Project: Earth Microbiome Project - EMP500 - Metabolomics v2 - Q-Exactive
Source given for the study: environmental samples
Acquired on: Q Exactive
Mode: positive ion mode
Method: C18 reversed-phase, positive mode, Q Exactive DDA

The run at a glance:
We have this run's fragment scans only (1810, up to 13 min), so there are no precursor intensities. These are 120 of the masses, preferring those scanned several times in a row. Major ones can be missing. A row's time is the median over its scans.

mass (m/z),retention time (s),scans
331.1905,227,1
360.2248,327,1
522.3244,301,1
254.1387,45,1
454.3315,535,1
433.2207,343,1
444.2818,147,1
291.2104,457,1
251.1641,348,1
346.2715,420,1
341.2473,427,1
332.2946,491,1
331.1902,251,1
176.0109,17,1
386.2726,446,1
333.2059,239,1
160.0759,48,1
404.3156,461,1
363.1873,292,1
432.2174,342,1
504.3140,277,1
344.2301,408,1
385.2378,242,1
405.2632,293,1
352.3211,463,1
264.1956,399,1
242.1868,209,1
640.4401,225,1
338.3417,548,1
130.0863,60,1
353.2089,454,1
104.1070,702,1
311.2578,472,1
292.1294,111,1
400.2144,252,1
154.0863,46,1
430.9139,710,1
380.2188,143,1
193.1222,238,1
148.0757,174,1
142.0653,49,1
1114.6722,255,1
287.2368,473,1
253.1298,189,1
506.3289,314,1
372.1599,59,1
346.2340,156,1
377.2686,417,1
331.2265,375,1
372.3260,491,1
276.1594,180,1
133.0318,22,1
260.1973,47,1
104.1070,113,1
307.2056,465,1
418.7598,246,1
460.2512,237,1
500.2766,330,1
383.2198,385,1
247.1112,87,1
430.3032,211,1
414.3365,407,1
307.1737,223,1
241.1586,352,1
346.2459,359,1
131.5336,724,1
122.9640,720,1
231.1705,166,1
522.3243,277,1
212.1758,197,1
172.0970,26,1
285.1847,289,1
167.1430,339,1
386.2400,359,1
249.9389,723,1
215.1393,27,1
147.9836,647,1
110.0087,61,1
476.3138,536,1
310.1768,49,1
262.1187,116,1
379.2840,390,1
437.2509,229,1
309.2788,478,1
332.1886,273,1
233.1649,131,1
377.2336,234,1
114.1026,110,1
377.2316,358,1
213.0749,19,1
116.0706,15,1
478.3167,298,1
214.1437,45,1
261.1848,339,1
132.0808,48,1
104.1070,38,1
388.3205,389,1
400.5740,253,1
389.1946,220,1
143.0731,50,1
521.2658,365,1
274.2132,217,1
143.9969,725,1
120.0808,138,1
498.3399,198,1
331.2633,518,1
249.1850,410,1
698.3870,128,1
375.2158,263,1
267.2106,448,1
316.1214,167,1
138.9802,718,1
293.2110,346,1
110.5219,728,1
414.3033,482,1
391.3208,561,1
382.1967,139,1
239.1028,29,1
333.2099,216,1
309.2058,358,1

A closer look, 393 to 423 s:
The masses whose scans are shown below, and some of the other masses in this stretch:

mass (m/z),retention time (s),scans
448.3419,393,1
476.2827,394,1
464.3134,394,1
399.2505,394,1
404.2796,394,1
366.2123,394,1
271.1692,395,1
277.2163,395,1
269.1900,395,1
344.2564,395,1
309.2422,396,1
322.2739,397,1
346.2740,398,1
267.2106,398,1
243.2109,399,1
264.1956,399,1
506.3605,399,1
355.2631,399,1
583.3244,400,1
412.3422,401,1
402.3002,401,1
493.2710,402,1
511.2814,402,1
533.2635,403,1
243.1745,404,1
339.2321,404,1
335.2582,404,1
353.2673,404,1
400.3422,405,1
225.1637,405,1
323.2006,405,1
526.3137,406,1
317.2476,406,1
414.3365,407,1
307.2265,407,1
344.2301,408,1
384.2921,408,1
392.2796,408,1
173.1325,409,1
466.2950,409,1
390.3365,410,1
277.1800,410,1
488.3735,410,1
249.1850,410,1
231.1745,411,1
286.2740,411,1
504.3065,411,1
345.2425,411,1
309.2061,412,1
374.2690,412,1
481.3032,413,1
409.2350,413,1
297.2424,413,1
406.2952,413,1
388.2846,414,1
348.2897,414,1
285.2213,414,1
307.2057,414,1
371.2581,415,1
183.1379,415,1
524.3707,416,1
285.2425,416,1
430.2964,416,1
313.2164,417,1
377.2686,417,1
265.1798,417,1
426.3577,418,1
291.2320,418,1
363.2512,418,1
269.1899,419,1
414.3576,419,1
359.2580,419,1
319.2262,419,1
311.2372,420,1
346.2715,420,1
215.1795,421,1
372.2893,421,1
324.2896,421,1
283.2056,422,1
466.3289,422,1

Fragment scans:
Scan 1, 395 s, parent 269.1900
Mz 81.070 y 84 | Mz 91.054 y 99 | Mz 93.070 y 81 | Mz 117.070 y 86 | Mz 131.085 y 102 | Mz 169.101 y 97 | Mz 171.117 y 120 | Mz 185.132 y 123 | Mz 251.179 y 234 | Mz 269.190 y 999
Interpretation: The ion is C19H25O+. (p = 1.00).
Fragment ions:
- m/z 81.070 C6H9+
- m/z 91.054 C7H7+
- m/z 93.070 C7H9+
- m/z 117.070 C9H9+
- m/z 131.085 C10H11+
- m/z 169.101 C13H13+
- m/z 171.117 C13H15+ (loss of C6H10O)
- m/z 185.132 C14H17+ (loss of C5H8O)
- m/z 251.179 C19H23+ (loss of H2O)
- m/z 269.190 precursor
Possible structures (probability):
- CC12CCC(O)CC1=CCC1=C2CCC2(C)C(=O)CCC12 as [M+H-H2O]+, p=14%
- CC12CCC3C(C=CC4=CC=CCC43C)C1CCC2=O as [M+H]+, p=13%
- other, p=73%

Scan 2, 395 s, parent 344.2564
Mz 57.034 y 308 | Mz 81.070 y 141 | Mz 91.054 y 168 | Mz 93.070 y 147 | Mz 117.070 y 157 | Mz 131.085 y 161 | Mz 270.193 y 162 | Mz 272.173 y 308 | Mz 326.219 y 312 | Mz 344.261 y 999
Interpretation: By mass alone: 131.085 C10H11+, 117.070 C9H9+, 93.070 C7H9+, 91.054 C7H7+, 81.070 C6H9+, 57.034 C3H5O+.

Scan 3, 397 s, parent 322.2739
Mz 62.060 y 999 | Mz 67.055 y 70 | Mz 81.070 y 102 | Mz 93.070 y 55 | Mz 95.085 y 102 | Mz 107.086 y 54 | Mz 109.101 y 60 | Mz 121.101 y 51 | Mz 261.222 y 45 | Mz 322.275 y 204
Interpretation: Tentatively the lipid NAE 18:3 (C20H35NO2, [M+H]+). (p = 0.98).
Fragment ions:
- m/z 62.060 C2H8NO+
- m/z 67.055 C5H7+
- m/z 81.070 C6H9+
- m/z 93.070 C7H9+
- m/z 95.085 C7H11+
- m/z 107.086 C8H11+
- m/z 109.101 C8H13+
- m/z 121.101 C9H13+
- m/z 261.222 C18H29O+ (loss of C2H7NO)
- m/z 322.275 precursor

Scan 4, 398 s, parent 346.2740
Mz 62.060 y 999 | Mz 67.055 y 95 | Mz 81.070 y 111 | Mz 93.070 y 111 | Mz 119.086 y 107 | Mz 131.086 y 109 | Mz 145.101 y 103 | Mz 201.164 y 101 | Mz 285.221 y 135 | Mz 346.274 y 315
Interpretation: [M+H]+ of NAE 20:5, C22H35NO2 (rule-based lipid annotation).
Fragment ions:
- m/z 62.060 C2H8NO+
- m/z 67.055 C5H7+
- m/z 81.070 C6H9+
- m/z 93.070 C7H9+
- m/z 119.086 C9H11+
- m/z 131.086 C10H11+
- m/z 145.101 C11H13+
- m/z 201.164 C15H21+
- m/z 285.221 C20H29O+ (loss of C2H7NO)
- m/z 346.274 precursor

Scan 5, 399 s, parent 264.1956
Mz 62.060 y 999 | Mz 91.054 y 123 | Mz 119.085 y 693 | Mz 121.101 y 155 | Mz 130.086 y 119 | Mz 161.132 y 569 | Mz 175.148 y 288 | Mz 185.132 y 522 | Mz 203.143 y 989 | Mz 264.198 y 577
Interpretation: N-acylethanolamine; NAE 14:4; C16H25NO2; [M+H]+. Double-bond position and branching are not determined.
Fragment ions:
- m/z 62.060 C2H8NO+
- m/z 91.054 C7H7+
- m/z 119.085 C9H11+
- m/z 121.101 C9H13+
- m/z 130.086 C6H12NO2+
- m/z 161.132 C12H17+
- m/z 175.148 C13H19+ (loss of C3H7NO2)
- m/z 185.132 C14H17+
- m/z 203.143 C14H19O+ (loss of C2H7NO)
- m/z 264.198 precursor

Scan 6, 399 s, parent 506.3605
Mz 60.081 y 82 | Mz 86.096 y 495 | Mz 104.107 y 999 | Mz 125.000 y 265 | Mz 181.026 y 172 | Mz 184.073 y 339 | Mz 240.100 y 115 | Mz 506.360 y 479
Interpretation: Lipid LPC O-18:2 (C26H52NO6P, [M+H]+); chains and positions are not fixed. (p = 0.92).
Fragment ions:
- m/z 60.081 C3H10N+
- m/z 86.096 C5H12N+
- m/z 104.107 C5H14NO+
- m/z 125.000 C2H6O4P+
- m/z 181.026 C5H10O5P+
- m/z 184.073 C5H15NO4P+
- m/z 240.100 C8H19NO5P+
- m/z 506.360 precursor

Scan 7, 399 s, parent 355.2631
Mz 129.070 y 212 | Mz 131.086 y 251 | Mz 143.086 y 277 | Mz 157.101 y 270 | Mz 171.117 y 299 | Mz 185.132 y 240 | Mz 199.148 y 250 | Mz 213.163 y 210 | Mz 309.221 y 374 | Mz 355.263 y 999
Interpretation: Ion C24H35O2+, likely [M+H-H2O]+ of C24H36O3; structure open. (p = 0.92). Class: Fatty Acyls.
Fragment ions:
- m/z 129.070 C10H9+
- m/z 131.086 C10H11+
- m/z 143.086 C11H11+
- m/z 157.101 C12H13+
- m/z 171.117 C13H15+
- m/z 185.132 C14H17+
- m/z 199.148 C15H19+
- m/z 213.163 C16H21+
- m/z 309.221 C22H29O+ (loss of C2H6O)
- m/z 355.263 precursor

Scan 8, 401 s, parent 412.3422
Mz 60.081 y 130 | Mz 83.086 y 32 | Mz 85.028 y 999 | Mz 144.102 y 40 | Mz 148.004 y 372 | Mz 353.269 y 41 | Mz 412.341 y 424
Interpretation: acylcarnitine; CAR 17:1; C24H45NO4; [M+H]+.
Fragment ions:
- m/z 60.081 C3H10N+
- m/z 85.028 C4H5O2+
- m/z 144.102 C7H14NO2+
- m/z 353.269 C21H37O4+ (loss of C3H9N)
- m/z 412.341 precursor

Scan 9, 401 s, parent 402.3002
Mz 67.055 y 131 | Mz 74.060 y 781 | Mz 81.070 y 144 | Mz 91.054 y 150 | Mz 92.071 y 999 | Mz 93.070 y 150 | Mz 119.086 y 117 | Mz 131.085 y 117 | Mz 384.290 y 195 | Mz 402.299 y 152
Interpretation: The ion is C25H40NO3+. (p = 1.00).
Fragment ions:
- m/z 67.055 C5H7+
- m/z 74.060 C3H8NO+
- m/z 81.070 C6H9+
- m/z 91.054 C7H7+
- m/z 92.071 C3H10NO2+
- m/z 93.070 C7H9+
- m/z 119.086 C9H11+
- m/z 131.085 C10H11+
- m/z 384.290 C25H38NO2+ (loss of H2O)
- m/z 402.299 precursor

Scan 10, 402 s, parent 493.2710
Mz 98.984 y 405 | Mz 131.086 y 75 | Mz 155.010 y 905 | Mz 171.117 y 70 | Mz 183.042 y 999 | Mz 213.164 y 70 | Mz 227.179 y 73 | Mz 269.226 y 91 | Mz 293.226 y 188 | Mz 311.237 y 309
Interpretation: Candidate ion formulas, none certain: C27H42O6P+ 0.56. The first would be C27H41O6P as [M+H]+. If C27H42O6P+: fragment formulas: 311.237 C22H31O+, 293.226 C22H29+, 269.226 C20H29+, 227.179 C17H23+, 213.164 C16H21+, 183.042 C5H12O5P+, 171.117 C13H15+, 155.010 C3H8O5P+, 131.086 C10H11+, 98.984 H4O4P+.

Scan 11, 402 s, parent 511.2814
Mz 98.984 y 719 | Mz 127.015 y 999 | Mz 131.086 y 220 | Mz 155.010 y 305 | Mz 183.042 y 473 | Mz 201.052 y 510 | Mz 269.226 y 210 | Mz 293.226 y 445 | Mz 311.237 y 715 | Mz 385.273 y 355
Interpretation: Ion formula probably C27H44O7P+. (p = 0.65).
Fragment ions:
- m/z 98.984 H4O4P+
- m/z 127.015 C2H8O4P+
- m/z 131.086 C10H11+
- m/z 155.010 C3H8O5P+
- m/z 183.042 C5H12O5P+
- m/z 201.052 C5H14O6P+
- m/z 269.226 C20H29+
- m/z 293.226 C22H29+
- m/z 311.237 C22H31O+
- m/z 385.273 C25H37O3+
Possible structures for C27H43O7P [M+H]+ (probability):
- CCC=CCC=CCC=CCC=CCC=CCC=CCCC(=O)OCC(O)COP(=O)(O)OCC (in silico), p=18%
- other, p=82%

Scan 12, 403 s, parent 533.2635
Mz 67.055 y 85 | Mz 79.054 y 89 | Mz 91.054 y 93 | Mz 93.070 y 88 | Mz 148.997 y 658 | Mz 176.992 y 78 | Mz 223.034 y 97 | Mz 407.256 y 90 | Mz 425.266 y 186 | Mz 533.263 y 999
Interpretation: Ion C27H43NaO7P+, likely [M+Na]+ of C27H43O7P; structure open. (p = 0.88). Class: Glycerophospholipids.
Fragment ions:
- m/z 67.055 C5H7+
- m/z 79.054 C6H7+
- m/z 91.054 C7H7+
- m/z 93.070 C7H9+
- m/z 148.997 C2H7NaO4P+
- m/z 176.992 C3H7NaO5P+
- m/z 223.034 C5H13NaO6P+
- m/z 425.266 C25H38NaO4+
- m/z 533.263 precursor
Possible structures for C27H43O7P [M+Na]+ (probability):
- CCC=CCC=CCC=CCC=CCC=CCC=CCCC(=O)OCC(O)COP(=O)(O)OCC (in silico), p=19%
- CCC=CCC=CCC=CCC=CCC=CCC=CCCC(=O)OCC(O)COP(=O)(OC)OC, p=3%
- other, p=78%

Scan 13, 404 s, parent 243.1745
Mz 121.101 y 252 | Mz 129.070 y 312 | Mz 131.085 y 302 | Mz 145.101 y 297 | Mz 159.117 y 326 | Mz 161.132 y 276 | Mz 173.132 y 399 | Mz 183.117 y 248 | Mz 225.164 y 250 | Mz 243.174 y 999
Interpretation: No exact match. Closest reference: FA 20:5;O ([M+H-H2O]+ 301.2162), shifted by -58.0419 (-C3H6O). Ion formula C17H23O+. Treat the relationship as a lead only.
Fragment ions:
- m/z 121.101 C9H13+
- m/z 129.070 C10H9+
- m/z 131.085 C10H11+
- m/z 145.101 C11H13+ (loss of C6H10O)
- m/z 159.117 C12H15+ (loss of C5H8O)
- m/z 161.132 C12H17+ (loss of C5H6O)
- m/z 173.132 C13H17+ (loss of C4H6O)
- m/z 183.117 C14H15+ (loss of C3H8O)
- m/z 225.164 C17H21+ (loss of H2O)
- m/z 243.174 precursor

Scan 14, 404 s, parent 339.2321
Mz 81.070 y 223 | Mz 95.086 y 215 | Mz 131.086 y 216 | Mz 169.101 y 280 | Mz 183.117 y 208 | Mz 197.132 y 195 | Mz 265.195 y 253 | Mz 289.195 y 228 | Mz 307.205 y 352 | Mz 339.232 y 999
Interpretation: The ion is C23H31O2+. (p = 1.00).
Fragment ions:
- m/z 81.070 C6H9+
- m/z 95.086 C7H11+
- m/z 131.086 C10H11+
- m/z 169.101 C13H13+
- m/z 183.117 C14H15+
- m/z 197.132 C15H17+
- m/z 265.195 C20H25+ (loss of C3H6O2)
- m/z 289.195 C22H25+
- m/z 307.205 C22H27O+ (loss of CH4O)
- m/z 339.232 precursor

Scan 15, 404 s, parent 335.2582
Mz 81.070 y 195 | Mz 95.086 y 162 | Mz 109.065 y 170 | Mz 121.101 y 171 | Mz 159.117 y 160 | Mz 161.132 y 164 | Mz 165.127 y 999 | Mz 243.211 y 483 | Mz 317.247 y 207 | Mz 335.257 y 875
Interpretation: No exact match. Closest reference: FA 18:4 ([M+H]+ 277.2162), shifted by +58.0419 (+C3H6O). Ion C21H35O3+, neutral C21H34O3. The formula is firmer than the structure.
Fragment ions:
- m/z 81.070 C6H9+
- m/z 95.086 C7H11+
- m/z 109.065 C7H9O+
- m/z 121.101 C9H13+
- m/z 161.132 C12H17+
- m/z 165.127 C11H17O+
- m/z 317.247 C21H33O2+ (loss of H2O)
- m/z 335.257 precursor

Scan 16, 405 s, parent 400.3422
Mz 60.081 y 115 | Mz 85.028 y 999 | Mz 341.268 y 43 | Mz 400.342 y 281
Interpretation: The ion is C23H46NO4+. (p = 1.00). Class: Fatty Acyls.
Fragment ions:
- m/z 60.081 C3H10N+
- m/z 85.028 C4H5O2+
- m/z 341.268 C20H37O4+ (loss of C3H9N)
- m/z 400.342 precursor

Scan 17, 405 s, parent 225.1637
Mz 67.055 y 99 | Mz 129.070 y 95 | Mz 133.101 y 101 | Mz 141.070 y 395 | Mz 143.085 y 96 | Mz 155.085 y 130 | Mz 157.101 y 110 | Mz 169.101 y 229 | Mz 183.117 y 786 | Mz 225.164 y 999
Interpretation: The ion is C17H21+. (p = 1.00).
Fragment ions:
- m/z 67.055 C5H7+
- m/z 129.070 C10H9+ (loss of C7H12)
- m/z 133.101 C10H13+ (loss of C7H8)
- m/z 141.070 C11H9+ (loss of C6H12)
- m/z 143.085 C11H11+ (loss of C6H10)
- m/z 155.085 C12H11+ (loss of C5H10)
- m/z 157.101 C12H13+ (loss of C5H8)
- m/z 169.101 C13H13+ (loss of C4H8)
- m/z 183.117 C14H15+ (loss of C3H6)
- m/z 225.164 precursor

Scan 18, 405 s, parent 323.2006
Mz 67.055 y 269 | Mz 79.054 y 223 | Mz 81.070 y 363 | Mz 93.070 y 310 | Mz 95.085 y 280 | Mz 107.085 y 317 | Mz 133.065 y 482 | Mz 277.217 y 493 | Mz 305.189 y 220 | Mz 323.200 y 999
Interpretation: Ion formula probably C22H27O2+. (p = 0.84).
Fragment ions:
- m/z 67.055 C5H7+
- m/z 79.054 C6H7+
- m/z 81.070 C6H9+
- m/z 93.070 C7H9+
- m/z 95.085 C7H11+
- m/z 107.085 C8H11+
- m/z 133.065 C9H9O+
- m/z 305.189 C22H25O+ (loss of H2O)
- m/z 323.200 precursor

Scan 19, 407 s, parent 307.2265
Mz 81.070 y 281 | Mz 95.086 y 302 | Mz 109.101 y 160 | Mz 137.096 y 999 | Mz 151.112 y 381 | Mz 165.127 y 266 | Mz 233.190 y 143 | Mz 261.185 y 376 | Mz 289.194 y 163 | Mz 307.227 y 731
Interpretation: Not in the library, but it fragments like FA 18:4 ethyl ester offset by +1.9793 = +O -CH2. Ion C19H31O3+, neutral C19H30O3. Treat the relationship as a lead only.
Fragment ions:
- m/z 81.070 C6H9+
- m/z 95.086 C7H11+
- m/z 109.101 C8H13+
- m/z 137.096 C9H13O+
- m/z 151.112 C10H15O+
- m/z 165.127 C11H17O+
- m/z 261.185 C17H25O2+ (loss of C2H6O)
- m/z 307.227 precursor

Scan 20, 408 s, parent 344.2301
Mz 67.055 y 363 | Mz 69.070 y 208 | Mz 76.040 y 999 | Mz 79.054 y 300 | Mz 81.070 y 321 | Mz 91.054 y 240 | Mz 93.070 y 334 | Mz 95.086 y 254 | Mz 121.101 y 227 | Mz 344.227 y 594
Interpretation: The ion is C22H31O3+. The selected precursor is its M+1 isotope peak. (p = 0.98)

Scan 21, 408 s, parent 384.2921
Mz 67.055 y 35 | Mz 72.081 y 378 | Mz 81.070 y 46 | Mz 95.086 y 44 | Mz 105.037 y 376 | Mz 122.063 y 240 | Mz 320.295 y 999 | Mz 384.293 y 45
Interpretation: Ion formula probably C22H42NO2S+. (p = 0.58).
Fragment ions:
- m/z 72.081 C4H10N+
- m/z 81.070 C6H9+
- m/z 95.086 C7H11+
- m/z 105.037 C4H9OS+
- m/z 122.063 C4H12NOS+
- m/z 320.295 C21H38NO+ (loss of CH4OS)
- m/z 384.293 precursor

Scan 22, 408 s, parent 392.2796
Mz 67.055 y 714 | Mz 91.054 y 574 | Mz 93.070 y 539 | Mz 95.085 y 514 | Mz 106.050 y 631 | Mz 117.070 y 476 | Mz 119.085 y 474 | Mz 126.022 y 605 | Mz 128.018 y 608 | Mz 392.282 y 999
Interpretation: Ion C23H38NO4+, likely [M+H]+ of C23H37NO4; structure open. (p = 0.82).
Fragment ions:
- m/z 67.055 C5H7+
- m/z 91.054 C7H7+
- m/z 93.070 C7H9+
- m/z 95.085 C7H11+
- m/z 106.050 C3H8NO3+
- m/z 117.070 C9H9+
- m/z 119.085 C9H11+
- m/z 392.282 precursor

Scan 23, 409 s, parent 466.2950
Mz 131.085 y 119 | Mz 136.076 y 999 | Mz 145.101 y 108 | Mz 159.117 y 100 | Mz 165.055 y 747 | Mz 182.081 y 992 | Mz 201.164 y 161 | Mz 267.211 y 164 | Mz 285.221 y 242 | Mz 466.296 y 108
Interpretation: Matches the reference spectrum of FA 20:5 amide of tyrosine: C29H39NO4, ion [M+H]+. Compound class: N-acyl amide.
Fragment ions:
- m/z 131.085 C10H11+
- m/z 136.076 C8H10NO+
- m/z 145.101 C11H13+
- m/z 159.117 C12H15+
- m/z 165.055 C9H9O3+
- m/z 182.081 C9H12NO3+
- m/z 201.164 C15H21+
- m/z 267.211 C20H27+
- m/z 285.221 C20H29O+
- m/z 466.296 precursor

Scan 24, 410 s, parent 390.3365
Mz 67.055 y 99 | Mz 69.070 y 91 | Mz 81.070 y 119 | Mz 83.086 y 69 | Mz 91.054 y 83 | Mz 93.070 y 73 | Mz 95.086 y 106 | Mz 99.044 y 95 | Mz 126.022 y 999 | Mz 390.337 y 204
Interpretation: Ion formula probably C25H44NO2+. Some main peaks are unassigned, so the spectrum may be mixed.

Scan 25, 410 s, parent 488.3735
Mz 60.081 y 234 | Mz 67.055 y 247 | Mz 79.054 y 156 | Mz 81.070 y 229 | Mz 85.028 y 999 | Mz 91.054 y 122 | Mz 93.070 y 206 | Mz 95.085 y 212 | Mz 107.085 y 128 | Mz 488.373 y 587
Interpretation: The ion is C30H50NO4+. (p = 1.00). Class: Fatty Acyls.
Fragment ions:
- m/z 60.081 C3H10N+
- m/z 67.055 C5H7+
- m/z 79.054 C6H7+
- m/z 81.070 C6H9+
- m/z 85.028 C4H5O2+
- m/z 91.054 C7H7+
- m/z 93.070 C7H9+
- m/z 95.085 C7H11+
- m/z 107.085 C8H11+
- m/z 488.373 precursor

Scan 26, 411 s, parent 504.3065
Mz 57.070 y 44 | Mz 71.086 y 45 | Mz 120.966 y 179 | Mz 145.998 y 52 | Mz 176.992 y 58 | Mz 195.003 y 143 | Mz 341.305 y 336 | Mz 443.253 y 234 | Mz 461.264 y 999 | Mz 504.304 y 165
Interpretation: Lipid LPE 18:0 (C23H48NO7P, [M+Na]+), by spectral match. Compound class: lysophosphatidylethanolamine.
Fragment ions:
- m/z 145.998 C2H6NNaO3P+
- m/z 176.992 C3H7NaO5P+
- m/z 195.003 C3H9NaO6P+
- m/z 341.305 C21H41O3+
- m/z 443.253 C21H41NaO6P+ (loss of C2H7NO)
- m/z 461.264 C21H43NaO7P+ (loss of C2H5N)
- m/z 504.304 precursor

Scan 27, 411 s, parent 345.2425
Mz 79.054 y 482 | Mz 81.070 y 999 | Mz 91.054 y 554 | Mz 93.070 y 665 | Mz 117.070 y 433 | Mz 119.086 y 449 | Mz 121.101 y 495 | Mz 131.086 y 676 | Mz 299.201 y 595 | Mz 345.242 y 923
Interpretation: The ion is C22H33O3+. (p = 1.00).
Fragment ions:
- m/z 79.054 C6H7+
- m/z 81.070 C6H9+
- m/z 91.054 C7H7+
- m/z 93.070 C7H9+
- m/z 117.070 C9H9+
- m/z 119.086 C9H11+
- m/z 121.101 C9H13+
- m/z 131.086 C10H11+
- m/z 299.201 C20H27O2+ (loss of C2H6O)
- m/z 345.242 precursor

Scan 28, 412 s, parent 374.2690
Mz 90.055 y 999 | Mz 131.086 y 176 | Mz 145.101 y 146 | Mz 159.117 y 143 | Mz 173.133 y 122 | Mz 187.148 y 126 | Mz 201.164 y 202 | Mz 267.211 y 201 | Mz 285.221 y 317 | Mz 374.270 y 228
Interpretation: [M+H]+ of FA 20:5 amide of alanine, C23H35NO3; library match, given at the level the spectrum supports. Belongs to N-acyl amide.
Fragment ions:
- m/z 90.055 C3H8NO2+
- m/z 131.086 C10H11+
- m/z 145.101 C11H13+
- m/z 159.117 C12H15+
- m/z 173.133 C13H17+
- m/z 187.148 C14H19+
- m/z 201.164 C15H21+
- m/z 267.211 C20H27+
- m/z 285.221 C20H29O+ (loss of C3H7NO2)
- m/z 374.270 precursor

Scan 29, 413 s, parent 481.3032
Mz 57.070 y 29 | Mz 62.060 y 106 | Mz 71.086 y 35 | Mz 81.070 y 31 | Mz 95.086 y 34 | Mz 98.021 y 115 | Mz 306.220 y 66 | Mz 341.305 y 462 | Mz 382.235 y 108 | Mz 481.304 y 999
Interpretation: By mass alone: 95.086 C7H11+, 81.070 C6H9+, 71.086 C5H11+, 62.060 C2H8NO+, 57.070 C4H9+.

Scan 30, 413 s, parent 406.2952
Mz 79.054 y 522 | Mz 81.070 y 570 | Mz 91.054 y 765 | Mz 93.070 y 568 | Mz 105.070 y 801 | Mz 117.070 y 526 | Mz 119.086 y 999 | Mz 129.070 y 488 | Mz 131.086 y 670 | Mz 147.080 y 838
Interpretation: The ion is C24H40NO4+. (p = 1.00).
Fragment ions:
- m/z 79.054 C6H7+
- m/z 81.070 C6H9+
- m/z 91.054 C7H7+
- m/z 93.070 C7H9+
- m/z 105.070 C8H9+
- m/z 117.070 C9H9+
- m/z 119.086 C9H11+
- m/z 129.070 C10H9+
- m/z 131.086 C10H11+
- m/z 147.080 C10H11O+

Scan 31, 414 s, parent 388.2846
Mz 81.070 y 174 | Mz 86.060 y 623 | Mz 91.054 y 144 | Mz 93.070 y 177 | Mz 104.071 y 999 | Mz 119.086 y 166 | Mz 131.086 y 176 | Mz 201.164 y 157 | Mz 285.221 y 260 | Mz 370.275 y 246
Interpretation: Ion C24H38NO3+, likely [M+H]+ of C24H37NO3; structure open. (p = 0.91). Class: Carboxylic acids and derivatives.
Fragment ions:
- m/z 81.070 C6H9+
- m/z 86.060 C4H8NO+
- m/z 91.054 C7H7+
- m/z 93.070 C7H9+
- m/z 104.071 C4H10NO2+
- m/z 119.086 C9H11+
- m/z 131.086 C10H11+
- m/z 201.164 C15H21+
- m/z 285.221 C20H29O+
- m/z 370.275 C24H36NO2+ (loss of H2O)

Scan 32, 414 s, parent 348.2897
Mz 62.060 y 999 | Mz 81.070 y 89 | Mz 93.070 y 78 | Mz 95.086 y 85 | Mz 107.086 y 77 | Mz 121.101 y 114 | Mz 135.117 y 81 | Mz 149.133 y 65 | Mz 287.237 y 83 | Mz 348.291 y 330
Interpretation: Fragments are those of a N-acylethanolamine. Mass fits NAE 20:4, C22H37NO2, as [M+H]+.
Fragment ions:
- m/z 62.060 C2H8NO+
- m/z 81.070 C6H9+
- m/z 93.070 C7H9+
- m/z 95.086 C7H11+
- m/z 107.086 C8H11+
- m/z 121.101 C9H13+
- m/z 135.117 C10H15+
- m/z 149.133 C11H17+
- m/z 287.237 C20H31O+ (loss of C2H7NO)
- m/z 348.291 precursor

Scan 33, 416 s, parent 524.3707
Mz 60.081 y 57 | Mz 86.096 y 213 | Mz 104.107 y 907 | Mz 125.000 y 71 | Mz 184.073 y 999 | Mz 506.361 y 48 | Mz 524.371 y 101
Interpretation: Fragments are those of a lysophosphatidylcholine. Mass fits LPC 18:0, C26H54NO7P, as [M+H]+.
Fragment ions:
- m/z 60.081 C3H10N+
- m/z 86.096 C5H12N+
- m/z 104.107 C5H14NO+
- m/z 125.000 C2H6O4P+
- m/z 184.073 C5H15NO4P+
- m/z 506.361 C26H53NO6P+ (loss of H2O)
- m/z 524.371 precursor

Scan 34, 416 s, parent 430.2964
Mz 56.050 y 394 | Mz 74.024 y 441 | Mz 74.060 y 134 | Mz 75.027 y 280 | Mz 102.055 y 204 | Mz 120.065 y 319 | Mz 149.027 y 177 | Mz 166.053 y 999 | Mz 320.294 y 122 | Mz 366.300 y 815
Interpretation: Ion C23H44NO4S+, likely [M+H]+ of C23H43NO4S; structure open. (p = 0.96). Class: Carboxylic acids and derivatives.
Fragment ions:
- m/z 56.050 C3H6N+
- m/z 74.024 C2H4NO2+
- m/z 74.060 C3H8NO+
- m/z 75.027 C3H7S+
- m/z 102.055 C4H8NO2+
- m/z 120.065 C4H10NO3+
- m/z 149.027 C5H9O3S+
- m/z 166.053 C5H12NO3S+
- m/z 320.294 C21H38NO+
- m/z 366.300 C22H40NO3+ (loss of CH4OS)

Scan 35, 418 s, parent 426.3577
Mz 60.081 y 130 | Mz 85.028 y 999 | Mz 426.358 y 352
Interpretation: The ion is C25H48NO4+. (p = 1.00). Class: Fatty Acyls.
Fragment ions:
- m/z 60.081 C3H10N+
- m/z 85.028 C4H5O2+
- m/z 426.358 precursor

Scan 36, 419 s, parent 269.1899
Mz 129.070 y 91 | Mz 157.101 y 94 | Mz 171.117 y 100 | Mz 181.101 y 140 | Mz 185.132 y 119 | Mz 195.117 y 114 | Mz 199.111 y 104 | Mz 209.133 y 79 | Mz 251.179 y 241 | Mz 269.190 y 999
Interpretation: Tentatively the lipid FA 19:6 (C19H26O2, [M+H-H2O]+). (p = 0.53).
Fragment ions:
- m/z 129.070 C10H9+
- m/z 157.101 C12H13+
- m/z 171.117 C13H15+ (loss of C6H10O)
- m/z 181.101 C14H13+ (loss of C5H12O)
- m/z 185.132 C14H17+ (loss of C5H8O)
- m/z 195.117 C15H15+ (loss of C4H10O)
- m/z 199.111 C14H15O+ (loss of C5H10)
- m/z 209.133 C16H17+ (loss of C3H8O)
- m/z 251.179 C19H23+ (loss of H2O)
- m/z 269.190 precursor

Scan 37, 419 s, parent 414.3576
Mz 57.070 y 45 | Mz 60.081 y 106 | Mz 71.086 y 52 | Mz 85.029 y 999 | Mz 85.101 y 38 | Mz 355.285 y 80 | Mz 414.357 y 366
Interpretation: [M+H]+ of CAR 17:0, C24H47NO4 (rule-based lipid annotation). The spectrum gives chain length, not branching or attachment site.
Fragment ions:
- m/z 57.070 C4H9+
- m/z 60.081 C3H10N+
- m/z 71.086 C5H11+
- m/z 85.029 C4H5O2+
- m/z 355.285 C21H39O4+ (loss of C3H9N)
- m/z 414.357 precursor

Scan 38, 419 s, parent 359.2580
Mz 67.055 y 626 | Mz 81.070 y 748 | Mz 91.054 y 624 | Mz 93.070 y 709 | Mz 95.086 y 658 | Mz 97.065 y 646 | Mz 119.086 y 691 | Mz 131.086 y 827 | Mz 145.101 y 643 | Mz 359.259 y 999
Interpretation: The ion is C23H35O3+. (p = 1.00).
Fragment ions:
- m/z 67.055 C5H7+
- m/z 81.070 C6H9+
- m/z 91.054 C7H7+
- m/z 93.070 C7H9+
- m/z 95.086 C7H11+
- m/z 97.065 C6H9O+
- m/z 119.086 C9H11+
- m/z 131.086 C10H11+
- m/z 145.101 C11H13+
- m/z 359.259 precursor

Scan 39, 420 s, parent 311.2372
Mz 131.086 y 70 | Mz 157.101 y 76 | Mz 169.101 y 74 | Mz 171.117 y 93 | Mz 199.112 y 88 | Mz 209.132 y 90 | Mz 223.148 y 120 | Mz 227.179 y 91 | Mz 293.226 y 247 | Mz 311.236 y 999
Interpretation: The ion is C22H31O+. (p = 0.99).
Fragment ions:
- m/z 131.086 C10H11+
- m/z 157.101 C12H13+
- m/z 169.101 C13H13+
- m/z 171.117 C13H15+
- m/z 199.112 C14H15O+
- m/z 209.132 C16H17+
- m/z 223.148 C17H19+ (loss of C5H12O)
- m/z 227.179 C17H23+ (loss of C5H8O)
- m/z 293.226 C22H29+ (loss of H2O)
- m/z 311.236 precursor

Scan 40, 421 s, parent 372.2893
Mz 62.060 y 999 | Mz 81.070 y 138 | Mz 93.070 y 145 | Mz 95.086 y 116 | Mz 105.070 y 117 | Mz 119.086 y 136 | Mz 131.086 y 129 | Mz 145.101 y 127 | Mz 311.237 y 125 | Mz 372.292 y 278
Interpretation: N-acylethanolamine; NAE 22:6; C24H37NO2; [M+H]+.
Fragment ions:
- m/z 62.060 C2H8NO+
- m/z 81.070 C6H9+
- m/z 93.070 C7H9+
- m/z 95.086 C7H11+
- m/z 105.070 C8H9+
- m/z 119.086 C9H11+
- m/z 131.086 C10H11+
- m/z 145.101 C11H13+
- m/z 311.237 C22H31O+ (loss of C2H7NO)
- m/z 372.292 precursor

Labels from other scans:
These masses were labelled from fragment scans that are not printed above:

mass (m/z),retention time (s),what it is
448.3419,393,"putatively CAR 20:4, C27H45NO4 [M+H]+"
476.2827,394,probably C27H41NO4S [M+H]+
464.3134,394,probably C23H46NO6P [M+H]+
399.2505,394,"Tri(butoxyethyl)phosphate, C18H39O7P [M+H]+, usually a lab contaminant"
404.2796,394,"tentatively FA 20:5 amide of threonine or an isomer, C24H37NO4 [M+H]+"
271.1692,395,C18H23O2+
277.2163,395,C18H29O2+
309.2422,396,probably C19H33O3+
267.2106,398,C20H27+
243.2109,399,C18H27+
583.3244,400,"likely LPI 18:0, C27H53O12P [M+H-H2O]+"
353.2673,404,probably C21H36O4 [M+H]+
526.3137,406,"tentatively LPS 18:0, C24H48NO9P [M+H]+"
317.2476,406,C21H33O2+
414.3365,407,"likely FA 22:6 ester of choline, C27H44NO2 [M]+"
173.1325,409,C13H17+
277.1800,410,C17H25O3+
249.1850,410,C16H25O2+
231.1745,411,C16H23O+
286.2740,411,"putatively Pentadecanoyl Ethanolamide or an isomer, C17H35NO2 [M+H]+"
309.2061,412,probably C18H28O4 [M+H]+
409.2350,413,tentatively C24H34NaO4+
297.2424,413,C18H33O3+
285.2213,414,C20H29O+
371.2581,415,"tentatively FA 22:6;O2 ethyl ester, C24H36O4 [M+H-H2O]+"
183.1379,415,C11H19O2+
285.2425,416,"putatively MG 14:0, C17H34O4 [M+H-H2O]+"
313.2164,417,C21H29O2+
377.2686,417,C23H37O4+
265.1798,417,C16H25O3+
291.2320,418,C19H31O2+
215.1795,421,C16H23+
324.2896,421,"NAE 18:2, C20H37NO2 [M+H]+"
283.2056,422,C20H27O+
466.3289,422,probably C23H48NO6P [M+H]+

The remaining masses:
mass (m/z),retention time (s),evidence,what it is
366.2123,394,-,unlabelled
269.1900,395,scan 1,C19H25O+
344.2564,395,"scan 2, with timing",probably [M+Na]+ of the molecule that gives 322.2739 (tentatively NAE 18:3)
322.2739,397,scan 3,"tentatively NAE 18:3, C20H35NO2 [M+H]+"
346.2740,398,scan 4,"NAE 20:5, C22H35NO2 [M+H]+"
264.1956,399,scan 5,"NAE 14:4, C16H25NO2 [M+H]+"
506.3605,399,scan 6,"LPC O-18:2, C26H52NO6P [M+H]+"
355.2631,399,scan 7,probably C24H36O3 [M+H-H2O]+
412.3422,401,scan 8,"CAR 17:1, C24H45NO4 [M+H]+"
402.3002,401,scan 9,C25H40NO3+
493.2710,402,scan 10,unlabelled
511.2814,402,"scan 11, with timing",probably [M+H]+ of the molecule that gives 533.2635 (C27H43O7P)
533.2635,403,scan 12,probably C27H43O7P [M+Na]+
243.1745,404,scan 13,C17H23O+
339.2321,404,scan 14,C23H31O2+
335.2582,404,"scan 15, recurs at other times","probably C21H34O3 [M+H]+ (perhaps background, or a peak's tail)"
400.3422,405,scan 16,C23H46NO4+
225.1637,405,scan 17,C17H21+
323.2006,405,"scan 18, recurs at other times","tentatively C22H27O2+ (perhaps background, or a peak's tail)"
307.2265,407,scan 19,C19H31O3+
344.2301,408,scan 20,perhaps an isotope peak of C22H31O3+
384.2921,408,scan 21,tentatively C22H42NO2S+
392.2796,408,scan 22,probably C23H37NO4 [M+H]+
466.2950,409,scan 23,"putatively FA 20:5 amide of tyrosine, C29H39NO4 [M+H]+"
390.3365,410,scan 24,tentatively C25H44NO2+ (the spectrum may be mixed)
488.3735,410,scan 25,C30H50NO4+
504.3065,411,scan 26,"putatively LPE 18:0, C23H48NO7P [M+Na]+"
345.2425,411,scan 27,C22H33O3+
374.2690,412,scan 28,"putatively FA 20:5 amide of alanine, C23H35NO3 [M+H]+"
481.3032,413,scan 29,unlabelled
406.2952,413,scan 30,C24H40NO4+
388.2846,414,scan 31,probably C24H37NO3 [M+H]+
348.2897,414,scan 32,"NAE 20:4, C22H37NO2 [M+H]+"
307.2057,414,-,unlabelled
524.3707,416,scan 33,"LPC 18:0, C26H54NO7P [M+H]+"
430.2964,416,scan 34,probably C23H43NO4S [M+H]+
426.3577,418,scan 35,C25H48NO4+
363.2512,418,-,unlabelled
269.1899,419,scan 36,"tentatively FA 19:6, C19H26O2 [M+H-H2O]+"
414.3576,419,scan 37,"CAR 17:0, C24H47NO4 [M+H]+"
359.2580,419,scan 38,C23H35O3+
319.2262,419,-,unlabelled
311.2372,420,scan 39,C22H31O+
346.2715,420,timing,probably [M+Na]+ of the molecule that gives 324.2896 (NAE 18:2)
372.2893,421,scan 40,"NAE 22:6, C24H37NO2 [M+H]+"

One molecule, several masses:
- At 397 s, 2 masses probably come from one molecule, tentatively NAE 18:3 (C20H35NO2): 322.2739 [M+H]+ and 344.2564 [M+Na]+.
- At 403 s, 2 masses probably come from one molecule, C27H43O7P: 533.2635 [M+Na]+ and 511.2814 [M+H]+.
- At 421 s, 2 masses probably come from one molecule, NAE 18:2 (C20H37NO2): 324.2896 [M+H]+ and 346.2715 [M+Na]+.